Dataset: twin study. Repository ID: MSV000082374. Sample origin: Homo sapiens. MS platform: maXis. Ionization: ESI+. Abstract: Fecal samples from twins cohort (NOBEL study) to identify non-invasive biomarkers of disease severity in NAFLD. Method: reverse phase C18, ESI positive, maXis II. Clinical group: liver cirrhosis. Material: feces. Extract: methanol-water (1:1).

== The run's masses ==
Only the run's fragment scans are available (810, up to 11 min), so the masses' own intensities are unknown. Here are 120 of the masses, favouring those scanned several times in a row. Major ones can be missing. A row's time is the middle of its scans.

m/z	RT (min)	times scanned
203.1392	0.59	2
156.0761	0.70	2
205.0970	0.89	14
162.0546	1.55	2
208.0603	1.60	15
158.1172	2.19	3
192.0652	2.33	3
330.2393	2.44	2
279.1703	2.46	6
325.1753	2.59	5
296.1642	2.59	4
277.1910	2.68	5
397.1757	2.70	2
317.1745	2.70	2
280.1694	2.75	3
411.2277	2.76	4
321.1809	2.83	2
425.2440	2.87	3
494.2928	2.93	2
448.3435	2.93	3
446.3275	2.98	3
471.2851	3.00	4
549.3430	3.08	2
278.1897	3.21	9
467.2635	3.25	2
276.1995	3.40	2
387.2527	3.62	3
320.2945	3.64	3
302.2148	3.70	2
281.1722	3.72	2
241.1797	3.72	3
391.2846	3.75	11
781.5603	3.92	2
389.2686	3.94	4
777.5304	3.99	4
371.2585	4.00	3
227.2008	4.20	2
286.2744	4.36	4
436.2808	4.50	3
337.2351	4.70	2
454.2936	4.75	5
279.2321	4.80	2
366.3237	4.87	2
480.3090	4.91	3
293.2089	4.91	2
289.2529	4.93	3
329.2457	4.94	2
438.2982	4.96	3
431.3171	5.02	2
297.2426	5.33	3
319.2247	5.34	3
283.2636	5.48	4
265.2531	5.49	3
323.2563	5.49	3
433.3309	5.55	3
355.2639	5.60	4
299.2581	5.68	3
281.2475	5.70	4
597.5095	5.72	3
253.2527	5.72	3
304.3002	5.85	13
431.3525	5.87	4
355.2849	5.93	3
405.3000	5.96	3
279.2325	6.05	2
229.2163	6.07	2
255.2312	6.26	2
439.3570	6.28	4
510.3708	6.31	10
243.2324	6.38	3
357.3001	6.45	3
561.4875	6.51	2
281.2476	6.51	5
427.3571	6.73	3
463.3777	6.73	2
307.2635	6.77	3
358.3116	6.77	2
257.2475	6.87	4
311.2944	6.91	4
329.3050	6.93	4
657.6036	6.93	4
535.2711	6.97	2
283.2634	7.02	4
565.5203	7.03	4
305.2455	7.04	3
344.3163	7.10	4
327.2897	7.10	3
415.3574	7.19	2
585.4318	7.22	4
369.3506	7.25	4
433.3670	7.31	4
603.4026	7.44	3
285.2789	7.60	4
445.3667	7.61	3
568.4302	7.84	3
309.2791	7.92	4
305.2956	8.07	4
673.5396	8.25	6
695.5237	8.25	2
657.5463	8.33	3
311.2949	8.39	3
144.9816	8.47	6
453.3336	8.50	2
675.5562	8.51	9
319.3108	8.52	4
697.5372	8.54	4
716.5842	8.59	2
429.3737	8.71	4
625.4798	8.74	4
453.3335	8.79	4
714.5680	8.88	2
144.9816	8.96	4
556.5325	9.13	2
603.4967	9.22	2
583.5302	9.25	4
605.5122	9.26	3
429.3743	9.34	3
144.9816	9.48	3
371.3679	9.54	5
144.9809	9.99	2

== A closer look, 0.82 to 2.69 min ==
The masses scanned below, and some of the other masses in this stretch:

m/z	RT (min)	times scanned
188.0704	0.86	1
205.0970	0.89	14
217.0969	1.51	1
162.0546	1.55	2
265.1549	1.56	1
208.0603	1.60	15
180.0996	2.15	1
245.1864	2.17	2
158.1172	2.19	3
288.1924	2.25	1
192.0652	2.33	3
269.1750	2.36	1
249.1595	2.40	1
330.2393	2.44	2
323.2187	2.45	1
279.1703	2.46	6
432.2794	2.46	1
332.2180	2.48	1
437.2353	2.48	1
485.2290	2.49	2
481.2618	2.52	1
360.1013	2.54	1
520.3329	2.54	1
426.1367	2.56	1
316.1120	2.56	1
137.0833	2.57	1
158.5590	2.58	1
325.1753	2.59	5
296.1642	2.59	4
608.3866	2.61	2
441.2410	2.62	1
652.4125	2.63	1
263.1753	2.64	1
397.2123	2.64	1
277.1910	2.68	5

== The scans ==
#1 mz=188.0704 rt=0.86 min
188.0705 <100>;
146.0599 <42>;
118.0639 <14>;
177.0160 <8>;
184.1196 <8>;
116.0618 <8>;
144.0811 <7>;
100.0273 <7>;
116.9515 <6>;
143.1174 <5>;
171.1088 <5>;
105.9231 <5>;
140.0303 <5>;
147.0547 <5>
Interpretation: Ion formula C11H10NO2+; adduct and structure open.
Peak formulas, by exact mass: 116.0618 = C9H8+• | 118.0639 = C8H8N+ | 144.0811 = C10H10N+ | 146.0599 = C9H8NO+ | 188.0705 = C11H10NO2+ (precursor)

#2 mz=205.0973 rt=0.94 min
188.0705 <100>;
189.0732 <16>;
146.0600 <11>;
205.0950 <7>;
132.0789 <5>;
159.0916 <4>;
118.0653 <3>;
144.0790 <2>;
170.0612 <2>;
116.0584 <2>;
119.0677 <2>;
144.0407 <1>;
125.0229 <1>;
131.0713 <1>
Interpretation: [M+H]+, C11H12N2O2, NC(Cc1c[nH]c2ccccc12)C(=O)O, Tryptophan [level 2] Alternative with the same formula: O=C(O)CNCc1c[nH]c2ccccc12. (Indoles and derivatives).
Peak formulas, by exact mass: 118.0653 = C8H8N+ | 146.0600 = C9H8NO+ | 159.0916 = C10H11N2+ | 188.0705 = C11H10NO2+ | 205.0950 = C11H13N2O2+ (precursor)

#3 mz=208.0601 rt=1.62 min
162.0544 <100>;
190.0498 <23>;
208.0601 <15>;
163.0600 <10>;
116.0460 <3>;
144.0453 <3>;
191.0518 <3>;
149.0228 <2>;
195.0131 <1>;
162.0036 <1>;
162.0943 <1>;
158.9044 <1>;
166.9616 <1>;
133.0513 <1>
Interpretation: C10H10NO4+; most likely C10H9NO4 as [M+H]+. No structure assigned.
Peak formulas, by exact mass: 162.0544 = C9H8NO2+ | 190.0498 = C10H8NO3+ | 208.0601 = C10H10NO4+ (precursor)
Possible structures for C10H9NO4 [M+H]+ (probability): 2-(6-hydroxy-2-oxo-1,3-dihydroindol-3-yl)acetic acid, O=C(O)CC1C(=O)Nc2cc(O)ccc21, p=8% | 2-(7-hydroxy-2-oxo-1,3-dihydroindol-3-yl)acetic acid, O=C(O)CC1C(=O)Nc2c(O)cccc21, p=7% | 2-(5-hydroxy-2-oxo-1,3-dihydroindol-3-yl)acetic acid, O=C(O)CC1C(=O)Nc2ccc(O)cc21 (in silico), p=5% | something else, p=80%

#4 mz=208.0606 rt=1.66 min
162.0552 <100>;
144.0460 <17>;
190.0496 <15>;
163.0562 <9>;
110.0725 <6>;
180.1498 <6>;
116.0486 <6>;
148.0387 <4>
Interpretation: C10H10NO4+; most likely C10H9NO4 as [M+H]+. No structure assigned.
Peak formulas, by exact mass: 116.0486 = C8H6N+ | 148.0387 = C8H6NO2+ | 162.0552 = C9H8NO2+ | 190.0496 = C10H8NO3+
Possible structures for C10H9NO4 [M+H]+ (probability): 2-(6-hydroxy-2-oxo-1,3-dihydroindol-3-yl)acetic acid, O=C(O)CC1C(=O)Nc2cc(O)ccc21, p=8% | 2-(7-hydroxy-2-oxo-1,3-dihydroindol-3-yl)acetic acid, O=C(O)CC1C(=O)Nc2c(O)cccc21, p=7% | 2-(5-hydroxy-2-oxo-1,3-dihydroindol-3-yl)acetic acid, O=C(O)CC1C(=O)Nc2ccc(O)cc21 (in silico), p=5% | something else, p=80%

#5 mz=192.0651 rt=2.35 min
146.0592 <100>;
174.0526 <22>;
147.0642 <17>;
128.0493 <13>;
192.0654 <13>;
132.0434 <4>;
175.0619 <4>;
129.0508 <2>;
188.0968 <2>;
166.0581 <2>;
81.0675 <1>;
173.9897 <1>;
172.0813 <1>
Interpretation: Likely (2-oxo-2,3-dihydro-1H-indol-3-yl)acetic acid, O=C(O)CC1C(O)=Nc2ccccc21 (C10H9NO3, [M+H]+). Class: Indoles and derivatives.
Peak formulas, by exact mass: 128.0493 = C9H6N+ | 146.0592 = C9H8NO+ | 192.0654 = C10H10NO3+ (precursor)
Possible structures for C10H9NO3 [M+H]+ (probability): (2-oxo-2,3-dihydro-1H-indol-3-yl)acetic acid, O=C(O)CC1C(O)=Nc2ccccc21, p=78% | 4-hydroxy-1,2-dihydroquinoline-2-carboxylic acid, O=C(O)C1C=C(O)c2ccccc2N1, p=3% | something else, p=19%

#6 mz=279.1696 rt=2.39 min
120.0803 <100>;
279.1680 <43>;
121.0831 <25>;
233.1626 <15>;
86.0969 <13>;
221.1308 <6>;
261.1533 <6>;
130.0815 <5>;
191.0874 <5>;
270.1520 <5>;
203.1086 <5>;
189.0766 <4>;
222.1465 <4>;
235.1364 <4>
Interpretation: C15H23N2O3+; most likely C15H22N2O3 as [M+H]+. No structure assigned. Class: Carboxylic acids and derivatives.
Peak formulas, by exact mass: 86.0969 = C5H12N+ | 120.0803 = C8H10N+ | 222.1465 = C13H20NO2+ | 233.1626 = C14H21N2O+ | 279.1680 = C15H23N2O3+ (precursor)

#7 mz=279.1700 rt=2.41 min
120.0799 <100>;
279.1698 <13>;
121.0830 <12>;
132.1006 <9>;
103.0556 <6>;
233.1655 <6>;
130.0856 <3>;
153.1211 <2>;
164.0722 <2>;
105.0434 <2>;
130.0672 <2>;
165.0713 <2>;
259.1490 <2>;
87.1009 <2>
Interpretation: [M+H]+ of C15H22N2O3; a weak lead is 2-[[(2S)-2-amino-3-phenylpropanoyl]amino]hexanoic acid, CCCCC(NC(=O)C(N)Cc1ccccc1)C(=O)O or something close to it. Class: Carboxylic acids and derivatives.
Peak formulas, by exact mass: 120.0799 = C8H10N+ | 132.1006 = C6H14NO2+

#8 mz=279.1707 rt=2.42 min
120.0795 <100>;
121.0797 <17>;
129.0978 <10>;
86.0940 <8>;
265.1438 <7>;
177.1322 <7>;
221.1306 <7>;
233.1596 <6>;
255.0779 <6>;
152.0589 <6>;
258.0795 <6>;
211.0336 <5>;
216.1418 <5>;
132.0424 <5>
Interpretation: C15H23N2O3+; most likely C15H22N2O3 as [M+H]+. No structure assigned. Class: Carboxylic acids and derivatives.
Peak formulas, by exact mass: 120.0795 = C8H10N+
Possible structures for C15H22N2O3 [M+H]+ (probability): Phenylalanylisoleucine, CCC(C)C(NC(=O)C(N)Cc1ccccc1)C(=O)O, p=7% | H-Phe-Leu-OH, CC(C)CC(NC(=O)C(N)Cc1ccccc1)C(=O)O, p=6% | something else, p=87%

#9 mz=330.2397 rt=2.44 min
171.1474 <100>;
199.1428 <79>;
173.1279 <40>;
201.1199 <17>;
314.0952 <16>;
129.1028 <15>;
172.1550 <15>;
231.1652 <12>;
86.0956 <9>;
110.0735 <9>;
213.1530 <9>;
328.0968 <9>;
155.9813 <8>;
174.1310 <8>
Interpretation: Best ion formula, uncertain: C16H32N3O4+. This scan alone may not settle the call.
Peak formulas, by exact mass: 86.0956 = C5H12N+ | 171.1474 = C9H19N2O+ | 173.1279 = C8H17N2O2+ | 199.1428 = C10H19N2O2+
Possible structures for C16H31N3O4 [M+H]+ (probability): Ile-Val-Val, CCC(C)C(N)C(=O)NC(C(=O)NC(C(=O)O)C(C)C)C(C)C, p=32% | Leu-Val-Val, CC(C)CC(N)C(=O)NC(C(=O)NC(C(=O)O)C(C)C)C(C)C, p=7% | Val-Ile-Val, CCC(C)C(NC(=O)C(N)C(C)C)C(=O)NC(C(=O)O)C(C)C, p=7% | Val-Leu-Val, CC(C)CC(NC(=O)C(N)C(C)C)C(=O)NC(C(=O)O)C(C)C, p=3% | something else, p=51%

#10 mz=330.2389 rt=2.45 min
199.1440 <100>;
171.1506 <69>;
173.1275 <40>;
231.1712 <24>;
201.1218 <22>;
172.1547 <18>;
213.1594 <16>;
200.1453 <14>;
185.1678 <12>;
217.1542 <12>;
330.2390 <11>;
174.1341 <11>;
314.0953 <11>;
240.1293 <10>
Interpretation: C16H32N3O4+; most likely C16H31N3O4 as [M+H]+. No structure assigned.
Peak formulas, by exact mass: 173.1275 = C8H17N2O2+ | 199.1440 = C10H19N2O2+ | 201.1218 = C9H17N2O3+ | 213.1594 = C11H21N2O2+ | 217.1542 = C10H21N2O3+ | 231.1712 = C14H21N3+• | 330.2390 = C16H32N3O4+ (precursor)
Possible structures for C16H31N3O4 [M+H]+ (probability): Val-Val-Ile, CCC(C)C(NC(=O)C(NC(=O)C(N)C(C)C)C(C)C)C(=O)O, p=16% | Val-Val-Leu, CC(C)CC(NC(=O)C(NC(=O)C(N)C(C)C)C(C)C)C(=O)O, p=12% | something else, p=72%

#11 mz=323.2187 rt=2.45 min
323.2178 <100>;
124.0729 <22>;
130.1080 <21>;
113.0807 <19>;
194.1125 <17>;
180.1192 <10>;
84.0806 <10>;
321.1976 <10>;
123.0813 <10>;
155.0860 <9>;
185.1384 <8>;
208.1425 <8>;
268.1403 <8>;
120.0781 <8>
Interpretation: By mass alone: 113.0807 C4H9N4+, 84.0806 C5H10N+.

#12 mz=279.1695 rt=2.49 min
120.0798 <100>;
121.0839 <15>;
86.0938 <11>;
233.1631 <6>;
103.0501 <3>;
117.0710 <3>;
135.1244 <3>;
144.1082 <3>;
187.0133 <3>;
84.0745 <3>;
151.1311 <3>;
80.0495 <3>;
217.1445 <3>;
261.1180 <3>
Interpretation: [M+H]+ of C15H22N2O3; a weak lead is H-Leu-Phe-OH, CC(C)CC(N)C(=O)NC(Cc1ccccc1)C(=O)O or something close to it. Class: Carboxylic acids and derivatives. This scan alone may not settle the call.
Peak formulas, by exact mass: 120.0798 = C8H10N+ | 233.1631 = C14H21N2O+
Possible structures for C15H22N2O3 [M+H]+ (probability): H-Leu-Phe-OH, CC(C)CC(N)C(=O)NC(Cc1ccccc1)C(=O)O, p=20% | H-Ile-Phe, CCC(C)C(N)C(=O)NC(Cc1ccccc1)C(=O)O, p=5% | something else, p=75%

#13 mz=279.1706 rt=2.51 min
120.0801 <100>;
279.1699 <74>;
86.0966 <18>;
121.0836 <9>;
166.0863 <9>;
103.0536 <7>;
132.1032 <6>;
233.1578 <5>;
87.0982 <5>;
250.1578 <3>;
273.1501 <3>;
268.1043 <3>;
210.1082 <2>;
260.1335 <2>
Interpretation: C15H23N2O3+; most likely C15H22N2O3 as [M+H]+. No structure assigned. Class: Carboxylic acids and derivatives. This scan alone may not settle the call.
Peak formulas, by exact mass: 86.0966 = C5H12N+ | 103.0536 = C8H7+ | 120.0801 = C8H10N+ | 166.0863 = C9H12NO2+ | 279.1699 = C15H23N2O3+ (precursor)

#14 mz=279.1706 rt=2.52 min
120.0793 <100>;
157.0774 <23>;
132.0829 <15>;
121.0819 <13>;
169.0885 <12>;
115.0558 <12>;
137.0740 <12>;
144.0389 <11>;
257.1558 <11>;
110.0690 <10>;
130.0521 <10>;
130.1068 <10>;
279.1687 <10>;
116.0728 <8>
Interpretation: C15H23N2O3+; most likely C15H22N2O3 as [M+H]+. No structure assigned. Class: Carboxylic acids and derivatives.
Peak formulas, by exact mass: 120.0793 = C8H10N+ | 169.0885 = C12H11N+• | 279.1687 = C15H23N2O3+ (precursor)

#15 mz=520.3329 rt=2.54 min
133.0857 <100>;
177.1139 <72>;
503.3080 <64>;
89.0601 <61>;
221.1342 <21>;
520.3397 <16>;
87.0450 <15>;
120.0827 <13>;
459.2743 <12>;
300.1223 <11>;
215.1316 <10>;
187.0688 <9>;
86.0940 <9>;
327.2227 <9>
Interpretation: Ion formula C22H50NO12+; adduct and structure open. Class: Organooxygen compounds.
Peak formulas, by exact mass: 89.0601 = C4H9O2+ | 133.0857 = C6H13O3+ | 177.1139 = C11H15NO+•

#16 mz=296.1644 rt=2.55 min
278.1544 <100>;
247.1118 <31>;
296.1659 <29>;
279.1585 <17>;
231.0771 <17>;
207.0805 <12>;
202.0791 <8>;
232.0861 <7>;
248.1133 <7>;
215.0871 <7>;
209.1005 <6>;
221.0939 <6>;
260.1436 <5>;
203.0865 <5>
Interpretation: C19H22NO2+; most likely C19H21NO2 as [M+H]+. No structure assigned. Class: Dibenzocycloheptenes.
Peak formulas, by exact mass: 207.0805 = C15H11O+ | 221.0939 = C16H13O+ | 247.1118 = C18H15O+ | 260.1436 = C19H18N+ | 278.1544 = C19H20NO+ | 296.1659 = C19H22NO2+ (precursor)

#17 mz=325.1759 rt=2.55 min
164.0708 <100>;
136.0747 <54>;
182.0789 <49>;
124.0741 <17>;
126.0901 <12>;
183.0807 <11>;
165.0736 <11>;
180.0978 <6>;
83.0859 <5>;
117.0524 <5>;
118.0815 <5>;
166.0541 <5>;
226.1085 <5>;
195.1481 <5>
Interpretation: C16H25N2O5+; most likely C16H24N2O5 as [M+H]+. No structure assigned. This scan alone may not settle the call.
Peak formulas, by exact mass: 83.0859 = C6H11+ | 124.0741 = C7H10NO+ | 126.0901 = C7H12NO+ | 136.0747 = C8H10NO+ | 164.0708 = C9H10NO2+ | 195.1481 = C11H19N2O+

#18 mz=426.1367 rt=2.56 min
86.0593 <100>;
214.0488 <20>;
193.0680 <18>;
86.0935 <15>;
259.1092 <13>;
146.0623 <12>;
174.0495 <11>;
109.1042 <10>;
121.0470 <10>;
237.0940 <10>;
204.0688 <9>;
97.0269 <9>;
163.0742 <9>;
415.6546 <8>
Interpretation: By mass alone: 86.0593 C4H8NO+.

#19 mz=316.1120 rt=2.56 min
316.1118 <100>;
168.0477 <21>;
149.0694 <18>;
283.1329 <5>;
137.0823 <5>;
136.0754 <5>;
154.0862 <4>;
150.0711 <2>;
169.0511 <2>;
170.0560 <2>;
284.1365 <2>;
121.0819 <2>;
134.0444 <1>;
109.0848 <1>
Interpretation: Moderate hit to Omeprazole 4-desmethylthioether, O(C)c1ccc2[nH]c(SCc3[nH]cc(C)c(=O)c3C)nc2c1; C16H17N3O2S as [M+H]+. The formula is firmer than the structure. Class: Benzimidazoles.
Peak formulas, by exact mass: 136.0754 = C8H10NO+ | 137.0823 = C8H11NO+• | 149.0694 = C8H9N2O+ | 168.0477 = C8H10NOS+ | 316.1118 = C16H18N3O2S+ (precursor)

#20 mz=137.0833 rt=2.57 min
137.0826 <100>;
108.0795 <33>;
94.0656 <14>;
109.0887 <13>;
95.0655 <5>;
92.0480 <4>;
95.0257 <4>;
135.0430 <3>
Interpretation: Precursor loses CO to 109.0887. By mass alone: 108.0795 C7H10N+, 94.0656 C6H8N+.

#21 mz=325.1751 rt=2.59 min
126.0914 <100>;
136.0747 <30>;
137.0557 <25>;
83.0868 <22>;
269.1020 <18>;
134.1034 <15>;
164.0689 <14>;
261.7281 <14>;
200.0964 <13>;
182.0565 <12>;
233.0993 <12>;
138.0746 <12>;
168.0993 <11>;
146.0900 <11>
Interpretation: Best ion formula, uncertain: C16H25N2O5+. This scan alone may not settle the call.
Peak formulas, by exact mass: 126.0914 = C7H12NO+ | 136.0747 = C8H10NO+ | 137.0557 = C3H9N2O4+ | 138.0746 = C4H12NO4+ | 164.0689 = C9H10NO2+ | 182.0565 = C9H10O4+•

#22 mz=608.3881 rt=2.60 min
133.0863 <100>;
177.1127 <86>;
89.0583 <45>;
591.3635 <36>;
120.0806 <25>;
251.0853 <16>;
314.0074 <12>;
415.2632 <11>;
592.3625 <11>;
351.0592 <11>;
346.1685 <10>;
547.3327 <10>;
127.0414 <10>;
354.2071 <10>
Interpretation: Best ion formula, uncertain: C26H58NO14+.
Peak formulas, by exact mass: 89.0583 = C4H9O2+ | 133.0863 = C6H13O3+ | 346.1685 = C12H28NO10+ | 547.3327 = C24H51O13+

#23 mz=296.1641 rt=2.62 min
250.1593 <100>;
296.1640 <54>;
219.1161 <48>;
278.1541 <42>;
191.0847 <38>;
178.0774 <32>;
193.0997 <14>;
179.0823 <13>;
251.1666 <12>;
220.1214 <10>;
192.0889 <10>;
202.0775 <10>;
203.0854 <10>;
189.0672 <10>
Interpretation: C19H22NO2+; most likely C19H21NO2 as [M+H]+. No structure assigned.
Peak formulas, by exact mass: 178.0774 = C14H10+• | 191.0847 = C15H11+ | 193.0997 = C15H13+ | 202.0775 = C16H10+• | 203.0854 = C16H11+ | 219.1161 = C17H15+ | 250.1593 = C18H20N+ | 251.1666 = C18H21N+• | 278.1541 = C19H20NO+ | 296.1640 = C19H22NO2+ (precursor)
Possible structures for C19H21NO2 [M+H]+ (probability): CNCCCC1(C(=O)O)c2ccccc2Cc2ccccc21 (in silico), p=8% | CNCCCC12OC(c3ccccc31)C(O)c1ccccc12, p=6% | something else, p=86%

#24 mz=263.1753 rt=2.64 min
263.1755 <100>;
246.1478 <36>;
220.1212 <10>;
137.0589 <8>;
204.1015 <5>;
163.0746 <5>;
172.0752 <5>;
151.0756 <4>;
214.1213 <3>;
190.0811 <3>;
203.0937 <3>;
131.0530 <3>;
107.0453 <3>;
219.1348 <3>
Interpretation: Precursor loses NH3 to 246.1478, C3H9N to 204.1015. Candidate ion formulas, none certain: C15H23N2O2+, score 0.94. If right, neutral C15H22N2O2, [M+H]+. Assuming C15H23N2O2+: peaks explained: 246.1478 C15H20NO2+, 214.1213 C14H16NO+, 204.1015 C12H14NO2+, 163.0746 C10H11O2+, 151.0756 C9H11O2+, 137.0589 C8H9O2+.

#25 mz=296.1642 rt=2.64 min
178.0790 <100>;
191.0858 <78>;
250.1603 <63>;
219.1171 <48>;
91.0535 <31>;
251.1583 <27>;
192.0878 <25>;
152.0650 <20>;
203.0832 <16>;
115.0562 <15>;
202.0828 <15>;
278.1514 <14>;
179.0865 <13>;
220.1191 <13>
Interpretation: C19H22NO2+; most likely C19H21NO2 as [M+H]+. No structure assigned.

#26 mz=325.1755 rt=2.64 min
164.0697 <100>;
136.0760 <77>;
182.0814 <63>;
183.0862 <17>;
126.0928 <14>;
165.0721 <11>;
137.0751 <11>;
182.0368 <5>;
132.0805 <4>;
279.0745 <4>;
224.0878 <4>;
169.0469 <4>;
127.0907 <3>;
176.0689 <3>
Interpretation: Best ion formula, uncertain: C16H25N2O5+. This scan alone may not settle the call.
Peak formulas, by exact mass: 132.0805 = C9H10N+ | 136.0760 = C8H10NO+ | 164.0697 = C9H10NO2+ | 182.0814 = C9H12NO3+

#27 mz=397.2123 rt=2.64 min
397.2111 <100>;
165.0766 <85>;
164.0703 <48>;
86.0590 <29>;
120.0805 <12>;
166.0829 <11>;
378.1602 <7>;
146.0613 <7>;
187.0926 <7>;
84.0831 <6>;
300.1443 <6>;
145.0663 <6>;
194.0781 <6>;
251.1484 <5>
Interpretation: C23H29N2O4+; most likely C23H28N2O4 as [M+H]+. No structure assigned.

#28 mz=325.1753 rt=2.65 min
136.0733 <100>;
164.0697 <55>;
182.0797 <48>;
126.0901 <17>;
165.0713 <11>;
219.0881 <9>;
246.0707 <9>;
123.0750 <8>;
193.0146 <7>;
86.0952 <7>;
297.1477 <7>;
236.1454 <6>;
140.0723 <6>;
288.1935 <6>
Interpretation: C16H25N2O5+; most likely C16H24N2O5 as [M+H]+. No structure assigned.
Peak formulas, by exact mass: 86.0952 = C5H12N+ | 123.0750 = C3H11N2O3+ | 126.0901 = C7H12NO+ | 164.0697 = C9H10NO2+ | 182.0797 = C9H12NO3+

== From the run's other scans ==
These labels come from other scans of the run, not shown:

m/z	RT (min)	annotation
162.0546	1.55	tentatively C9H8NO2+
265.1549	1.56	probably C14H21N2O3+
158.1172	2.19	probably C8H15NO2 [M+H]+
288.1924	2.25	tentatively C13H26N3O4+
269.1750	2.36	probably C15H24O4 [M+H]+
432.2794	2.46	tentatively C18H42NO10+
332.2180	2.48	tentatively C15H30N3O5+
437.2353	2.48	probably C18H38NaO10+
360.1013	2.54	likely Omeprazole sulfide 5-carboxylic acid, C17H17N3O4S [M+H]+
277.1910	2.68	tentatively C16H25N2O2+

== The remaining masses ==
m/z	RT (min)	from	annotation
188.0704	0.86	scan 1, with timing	probably [M+H-NH3]+ of the molecule that gives 205.0970 (putatively Tryptophan or an isomer)
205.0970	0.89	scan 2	putatively Tryptophan or an isomer, C11H12N2O2 [M+H]+
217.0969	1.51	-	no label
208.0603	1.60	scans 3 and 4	probably C10H9NO4 [M+H]+
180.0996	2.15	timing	probably [M+Na]+ of the molecule that gives 158.1172 (C8H15NO2)
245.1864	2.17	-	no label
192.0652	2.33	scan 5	likely (2-oxo-2,3-dihydro-1H-indol-3-yl)acetic acid, C10H9NO3 [M+H]+
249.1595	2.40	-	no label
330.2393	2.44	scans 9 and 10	probably C16H31N3O4 [M+H]+
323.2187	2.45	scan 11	no label
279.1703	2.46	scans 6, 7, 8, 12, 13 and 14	tentatively 2-[[(2S)-2-amino-3-phenylpropanoyl]amino]hexanoic acid or an isomer, C15H22N2O3 [M+H]+
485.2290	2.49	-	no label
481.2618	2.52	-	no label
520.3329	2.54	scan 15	C22H50NO12+
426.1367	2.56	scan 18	no label
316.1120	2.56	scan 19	tentatively Omeprazole 4-desmethylthioether or an isomer, C16H17N3O2S [M+H]+
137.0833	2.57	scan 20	no label
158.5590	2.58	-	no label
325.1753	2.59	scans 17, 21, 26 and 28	probably C16H24N2O5 [M+H]+
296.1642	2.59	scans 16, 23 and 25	probably C19H21NO2 [M+H]+
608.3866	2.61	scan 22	tentatively C26H58NO14+
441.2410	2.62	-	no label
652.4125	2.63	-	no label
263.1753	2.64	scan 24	no label
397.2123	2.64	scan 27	probably C23H28N2O4 [M+H]+

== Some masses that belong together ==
- At 0.89 min, 2 masses probably come from one molecule, putatively Tryptophan or an isomer (C11H12N2O2): 205.0970 [M+H]+ and 188.0704 [M+H-NH3]+.
- At 2.19 min, 2 masses probably come from one molecule, C8H15NO2: 158.1172 [M+H]+ and 180.0996 [M+Na]+.